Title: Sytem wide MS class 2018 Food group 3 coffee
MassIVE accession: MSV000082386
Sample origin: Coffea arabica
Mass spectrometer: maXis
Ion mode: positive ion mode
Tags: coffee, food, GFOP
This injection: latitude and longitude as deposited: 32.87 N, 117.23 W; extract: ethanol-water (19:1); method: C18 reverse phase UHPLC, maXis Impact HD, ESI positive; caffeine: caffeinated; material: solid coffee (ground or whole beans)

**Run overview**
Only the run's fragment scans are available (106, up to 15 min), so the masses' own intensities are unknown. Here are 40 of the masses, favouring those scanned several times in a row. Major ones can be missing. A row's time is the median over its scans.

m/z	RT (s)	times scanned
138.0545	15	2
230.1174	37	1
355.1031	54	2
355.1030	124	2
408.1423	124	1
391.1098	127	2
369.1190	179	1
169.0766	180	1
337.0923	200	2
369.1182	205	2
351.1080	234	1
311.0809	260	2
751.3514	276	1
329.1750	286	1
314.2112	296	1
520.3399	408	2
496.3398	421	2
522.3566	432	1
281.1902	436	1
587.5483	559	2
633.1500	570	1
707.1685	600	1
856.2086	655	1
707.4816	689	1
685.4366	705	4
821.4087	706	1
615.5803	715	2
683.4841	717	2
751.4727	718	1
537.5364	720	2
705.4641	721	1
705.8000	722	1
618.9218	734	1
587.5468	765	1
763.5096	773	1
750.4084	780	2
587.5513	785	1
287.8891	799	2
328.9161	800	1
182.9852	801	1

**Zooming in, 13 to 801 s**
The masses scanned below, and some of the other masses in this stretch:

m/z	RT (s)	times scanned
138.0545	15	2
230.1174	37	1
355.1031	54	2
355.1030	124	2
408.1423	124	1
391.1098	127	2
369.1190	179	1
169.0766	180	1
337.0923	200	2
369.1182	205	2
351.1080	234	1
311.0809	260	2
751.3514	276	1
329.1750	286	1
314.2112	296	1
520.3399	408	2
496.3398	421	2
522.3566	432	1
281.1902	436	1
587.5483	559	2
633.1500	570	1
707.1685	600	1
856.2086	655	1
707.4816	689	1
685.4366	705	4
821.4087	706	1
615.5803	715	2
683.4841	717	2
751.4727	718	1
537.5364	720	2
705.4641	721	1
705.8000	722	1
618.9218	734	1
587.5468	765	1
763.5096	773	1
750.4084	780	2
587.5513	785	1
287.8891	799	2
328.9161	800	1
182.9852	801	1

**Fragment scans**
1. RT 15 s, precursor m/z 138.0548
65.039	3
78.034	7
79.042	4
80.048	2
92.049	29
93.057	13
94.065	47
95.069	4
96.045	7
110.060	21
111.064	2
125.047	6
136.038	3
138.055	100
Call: Composition C7H8NO2+; not identified further. Class: Pyridines and derivatives.
Assigned peaks:
- 65.039 C5H5+ (C2H3NO2 lost)
- 78.034 C5H4N+ (C2H4O2 lost)
- 92.049 C6H6N+ (CH2O2 lost)
- 93.057 C6H7N+•
- 94.065 C6H8N+ (CO2 lost)
- 96.045 C5H6NO+ (C2H2O lost)
- 110.060 C6H8NO+ (CO lost)
- 125.047 C6H7NO2+•
- 138.055 precursor

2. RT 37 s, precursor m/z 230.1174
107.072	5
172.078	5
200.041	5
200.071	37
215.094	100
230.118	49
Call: C14H16NO2+; most likely C14H15NO2 as [M+H]+. No structure assigned.
Assigned peaks:
- 200.071 C12H10NO2+ (C2H6 lost)
- 215.094 C13H13NO2+•
- 230.118 precursor

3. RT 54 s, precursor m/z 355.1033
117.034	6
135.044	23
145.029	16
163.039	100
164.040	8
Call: [M+H]+ of Chlorogenic Acid (C16H18O9); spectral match. Oc1ccc(C=CC(=O)OC2CC(O)(C(=O)O)CC(O)C2O)cc1O The isomer Cryptochlorogenic acid (O=C(C=Cc1ccc(O)c(O)c1)OC1C(O)CC(O)(C(=O)O)CC1O) fits about as well. Belongs to Organic oxygen compounds / Organooxygen compounds.
Assigned peaks:
- 117.034 C8H5O+
- 135.044 C8H7O2+
- 163.039 C9H7O3+

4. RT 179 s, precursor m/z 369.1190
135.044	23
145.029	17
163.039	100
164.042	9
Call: C17H21O9+; most likely C17H20O9 as [M+H]+. No structure assigned. Class: Cinnamic acids and derivatives.
Assigned peaks:
- 135.044 C8H7O2+
- 145.029 C9H5O2+
- 163.039 C9H7O3+

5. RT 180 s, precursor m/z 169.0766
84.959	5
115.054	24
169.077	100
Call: C11H9N2+; most likely C11H8N2 as [M+H]+. No structure assigned.
Structure candidates for C11H8N2 [M+H]+, most likely first:
- Norharman, c1ccc2c(c1)[nH]c1cnccc12: 11%
- none of these: 89%
Assigned peaks:
- 115.054 C9H7+ (C2H2N2 lost)
- 169.077 precursor

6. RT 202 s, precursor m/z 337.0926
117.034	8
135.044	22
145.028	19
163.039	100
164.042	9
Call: C16H17O8+; most likely C16H16O8 as [M+H]+. No structure assigned. Class: Cinnamic acids and derivatives.
Structure candidates for C16H16O8 [M+H]+, most likely first:
- Dactylifric acid, O=C(C=Cc1ccc(O)c(O)c1)OC1C=C(C(=O)O)CC(O)C1O: 14%
- 3-Caffeoylquinic acid lactone, O=C(C=Cc1ccc(O)c(O)c1)OC1CC2(O)CC(OC2=O)C1O: 9%
- 4-o-caffeoylshikimic acid, O=C(C=Cc1ccc(O)c(O)c1)OC1C(O)C=C(C(=O)O)CC1O: 7%
- O=C(C=Cc1ccc(O)c(O)c1)OC12CC(O)C(O)C(C1)OC2=O: 5%
- none of these: 65%
Assigned peaks:
- 117.034 C8H5O+
- 135.044 C8H7O2+
- 145.028 C9H5O2+
- 163.039 C9H7O3+

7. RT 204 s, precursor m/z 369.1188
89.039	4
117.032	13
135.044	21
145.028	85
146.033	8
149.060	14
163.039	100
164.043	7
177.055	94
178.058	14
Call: [M+H]+ of C17H20O9: 3-O-Feruloylquinic acid, COc1cc(C=CC(=O)OC2CC(O)(C(=O)O)CC(O)C2O)ccc1O, or an isomer much like it. Class: Organooxygen compounds.
Structure candidates for C17H20O9 [M+H]+, most likely first:
- 3-O-Feruloylquinic acid, COc1cc(C=CC(=O)OC2CC(O)(C(=O)O)CC(O)C2O)ccc1O: 36%
- COc1ccc(C=CC(=O)OC2CC(O)(C(=O)O)CC(O)C2O)cc1O: 8%
- 4-Feruloylquinic acid, COc1cc(C=CC(=O)OC2C(O)CC(O)(C(=O)O)CC2O)ccc1O: 4%
- none of these: 52%
Assigned peaks:
- 89.039 C7H5+
- 135.044 C8H7O2+
- 145.028 C9H5O2+
- 149.060 C9H9O2+
- 163.039 C9H7O3+
- 177.055 C10H9O3+

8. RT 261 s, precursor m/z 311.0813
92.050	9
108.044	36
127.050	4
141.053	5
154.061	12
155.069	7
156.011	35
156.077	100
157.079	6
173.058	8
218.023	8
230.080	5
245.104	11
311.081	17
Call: Likely Sulfadimethoxine, COc1cc(NS(=O)(=O)c2ccc(N)cc2)nc(OC)n1 (C12H14N4O4S, [M+H]+). Class: Benzene and substituted derivatives.
Structure candidates for C12H14N4O4S [M+H]+, most likely first:
- Sulfadimethoxine, COc1cc(NS(=O)(=O)c2ccc(N)cc2)nc(OC)n1: 79%
- sulphamoprine, COc1cc(OC)nc(NS(=O)(=O)c2ccc(N)cc2)n1: 9%
- Sulfadoxine, COc1ncnc(NS(=O)(=O)c2ccc(N)cc2)c1OC: 5%
- none of these: 7%
Assigned peaks:
- 92.050 C6H6N+ (*c1ccc(N)cc1)
- 108.044 C6H6NO+
- 127.050 C5H7N2O2+
- 154.061 C6H8N3O2+ (*Nc1cc(OC)nc(OC)n1)
- 156.011 C6H6NO2S+ (*S(=O)(=O)c1ccc(N)cc1)
- 156.077 C6H10N3O2+ (*Nc1cc(OC)nc(OC)n1)
- 218.023 C6H8N3O4S+ (*S(=O)(=O)Nc1cc(OC)nc(OC)n1)
- 245.104 C12H13N4O2+ (H2O2S lost)
- 311.081 precursor

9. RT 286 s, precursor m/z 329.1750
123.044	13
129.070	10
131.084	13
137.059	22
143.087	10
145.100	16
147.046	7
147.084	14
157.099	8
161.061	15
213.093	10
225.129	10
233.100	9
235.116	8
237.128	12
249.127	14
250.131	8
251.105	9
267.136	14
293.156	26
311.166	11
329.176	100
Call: Composition C20H25O4+; not identified further. A better scan would help confirm this.

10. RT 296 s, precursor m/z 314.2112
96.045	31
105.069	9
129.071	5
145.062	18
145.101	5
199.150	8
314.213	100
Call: Low-mass fragments fit 145.101 C11H13+, 129.071 C10H9+, 105.069 C8H9+, 96.045 C5H6NO+. No confident formula. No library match.

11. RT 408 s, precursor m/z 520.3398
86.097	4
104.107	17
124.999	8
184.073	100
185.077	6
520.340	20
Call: lysophosphatidylcholine; LPC 18:2; C26H50NO7P; [M+H]+. The chain is known only by its carbons and double bonds.
Assigned peaks:
- 86.097 C5H12N+
- 104.107 C5H14NO+
- 124.999 C2H6O4P+
- 184.073 C5H15NO4P+
- 520.340 precursor

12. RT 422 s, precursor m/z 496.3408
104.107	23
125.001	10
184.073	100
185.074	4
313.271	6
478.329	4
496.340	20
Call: Level 3: LPC 16:0 | C24H50NO7P | [M+H]+.
Assigned peaks:
- 104.107 C5H14NO+
- 184.073 C5H15NO4P+
- 478.329 C24H49NO6P+ (H2O lost)
- 496.340 precursor

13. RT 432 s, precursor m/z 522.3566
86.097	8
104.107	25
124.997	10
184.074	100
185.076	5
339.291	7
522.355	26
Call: lysophosphatidylcholine; LPC 18:1; C26H52NO7P; [M+H]+.
Assigned peaks:
- 104.107 C5H14NO+
- 184.074 C5H15NO4P+
- 339.291 C21H39O3+
- 522.355 precursor

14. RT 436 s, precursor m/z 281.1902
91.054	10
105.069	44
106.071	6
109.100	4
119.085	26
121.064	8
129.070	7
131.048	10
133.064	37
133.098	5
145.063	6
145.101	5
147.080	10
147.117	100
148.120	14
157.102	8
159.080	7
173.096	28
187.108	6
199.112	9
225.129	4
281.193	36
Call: Composition C20H25O+; not identified further.
Structure candidates, most likely first:
- CC12CCc3occc3C1CCC13CC(C=O)C(CCC12)C3 as [M+H-H2O]+: 13%
- Cafestol, CC12CCc3occc3C1CCC13CC(CCC12)C(O)(CO)C3 as [M+H-2H2O]+: 8%
- CC12C=Cc3occc3C1CCC1(C)C3C(CO)C3CCC21 as [M+H-H2O]+: 4%
- none of these: 75%
Assigned peaks:
- 91.054 C7H7+
- 105.069 C8H9+
- 119.085 C9H11+
- 121.064 C8H9O+
- 129.070 C10H9+
- 131.048 C9H7O+
- 133.064 C9H9O+
- 145.101 C11H13+
- 147.080 C10H11O+
- 147.117 C11H15+
- 157.102 C12H13+
- 159.080 C11H11O+
- 173.096 C12H13O+
- 199.112 C14H15O+ (C6H10 lost)
- 225.129 C16H17O+ (C4H8 lost)
- 281.193 precursor

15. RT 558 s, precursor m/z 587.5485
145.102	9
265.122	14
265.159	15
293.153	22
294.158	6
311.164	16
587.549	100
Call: Tentative composition C36H72N2NaO2+. This ion alone may not settle the call.

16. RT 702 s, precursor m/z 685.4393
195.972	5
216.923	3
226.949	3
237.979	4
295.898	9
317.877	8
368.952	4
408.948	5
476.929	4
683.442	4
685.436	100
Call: Tentative composition C42H63NaO4P+. This ion alone may not settle the call.

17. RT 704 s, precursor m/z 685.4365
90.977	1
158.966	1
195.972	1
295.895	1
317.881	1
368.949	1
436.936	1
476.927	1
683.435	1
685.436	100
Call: Composition C42H63NaO4P+; not identified further. This ion alone may not settle the call.

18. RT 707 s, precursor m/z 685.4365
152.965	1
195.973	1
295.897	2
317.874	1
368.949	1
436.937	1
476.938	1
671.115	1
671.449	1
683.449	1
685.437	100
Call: Composition C42H63NaO4P+; not identified further. This ion alone may not settle the call.

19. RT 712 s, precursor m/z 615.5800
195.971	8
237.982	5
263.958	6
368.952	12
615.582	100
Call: Tentative composition C38H76N2NaO2+. A better scan would help confirm this.

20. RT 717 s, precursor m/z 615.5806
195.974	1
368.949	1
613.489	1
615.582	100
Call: Tentative composition C38H76N2NaO2+. A better scan would help confirm this.

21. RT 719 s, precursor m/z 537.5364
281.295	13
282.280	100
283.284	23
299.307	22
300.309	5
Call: [M+H]+ of C34H68N2O2; a weak lead is N-[2-(hexadecanoylamino)ethyl]hexadecanamide, CCCCCCCCCCCCCCCC(=O)NCCNC(=O)CCCCCCCCCCCCCCC or something close to it. Class: Fatty Acyls. A better scan would help confirm this.
Assigned peaks:
- 281.295 C18H37N2+
- 282.280 C18H36NO+

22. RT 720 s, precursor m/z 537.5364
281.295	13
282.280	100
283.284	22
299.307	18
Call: [M+H]+ of C34H68N2O2; a weak lead is N-[2-(hexadecanoylamino)ethyl]hexadecanamide, CCCCCCCCCCCCCCCC(=O)NCCNC(=O)CCCCCCCCCCCCCCC or something close to it. Class: Fatty Acyls.
Assigned peaks:
- 281.295 C18H37N2+
- 282.280 C18H36NO+
- 299.307 C18H39N2O+

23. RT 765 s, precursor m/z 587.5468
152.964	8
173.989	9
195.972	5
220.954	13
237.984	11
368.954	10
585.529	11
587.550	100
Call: Reads as inorganic or metal-containing ion.

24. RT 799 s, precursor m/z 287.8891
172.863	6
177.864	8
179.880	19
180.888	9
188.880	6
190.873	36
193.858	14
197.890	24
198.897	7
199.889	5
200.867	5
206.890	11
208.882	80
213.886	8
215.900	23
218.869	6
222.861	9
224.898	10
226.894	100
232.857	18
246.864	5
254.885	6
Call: Reads as inorganic or metal-containing ion.

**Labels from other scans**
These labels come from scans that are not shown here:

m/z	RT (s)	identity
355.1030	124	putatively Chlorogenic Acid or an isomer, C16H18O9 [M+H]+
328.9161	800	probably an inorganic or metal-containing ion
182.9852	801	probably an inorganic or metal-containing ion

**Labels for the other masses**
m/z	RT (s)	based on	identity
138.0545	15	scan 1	C7H8NO2+
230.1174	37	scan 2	probably C14H15NO2 [M+H]+
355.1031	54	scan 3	putatively Chlorogenic Acid or an isomer, C16H18O9 [M+H]+
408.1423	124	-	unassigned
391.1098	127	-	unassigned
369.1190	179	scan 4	probably C17H20O9 [M+H]+
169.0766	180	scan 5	probably C11H8N2 [M+H]+
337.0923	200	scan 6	probably C16H16O8 [M+H]+
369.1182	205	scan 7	3-O-Feruloylquinic acid or an isomer, C17H20O9 [M+H]+
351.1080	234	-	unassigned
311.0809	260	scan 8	likely Sulfadimethoxine, C12H14N4O4S [M+H]+, often an added standard
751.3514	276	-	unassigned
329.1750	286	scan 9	probably C20H25O4+
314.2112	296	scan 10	unassigned
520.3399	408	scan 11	LPC 18:2, C26H50NO7P [M+H]+
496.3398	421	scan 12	LPC 16:0, C24H50NO7P [M+H]+
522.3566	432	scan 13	LPC 18:1, C26H52NO7P [M+H]+
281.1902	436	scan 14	C20H25O+
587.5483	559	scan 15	tentatively C36H72N2NaO2+
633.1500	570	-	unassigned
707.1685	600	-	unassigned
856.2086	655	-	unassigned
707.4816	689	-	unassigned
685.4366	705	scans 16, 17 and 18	tentatively C42H63NaO4P+
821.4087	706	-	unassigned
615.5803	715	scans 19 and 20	tentatively C38H76N2NaO2+
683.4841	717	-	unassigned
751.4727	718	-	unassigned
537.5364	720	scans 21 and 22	tentatively N-[2-(hexadecanoylamino)ethyl]hexadecanamide or an isomer, C34H68N2O2 [M+H]+, usually a lab contaminant
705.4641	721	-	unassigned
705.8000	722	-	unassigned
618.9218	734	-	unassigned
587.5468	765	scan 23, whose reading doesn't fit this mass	unassigned
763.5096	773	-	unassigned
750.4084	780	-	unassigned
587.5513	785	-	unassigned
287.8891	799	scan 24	probably an inorganic or metal-containing ion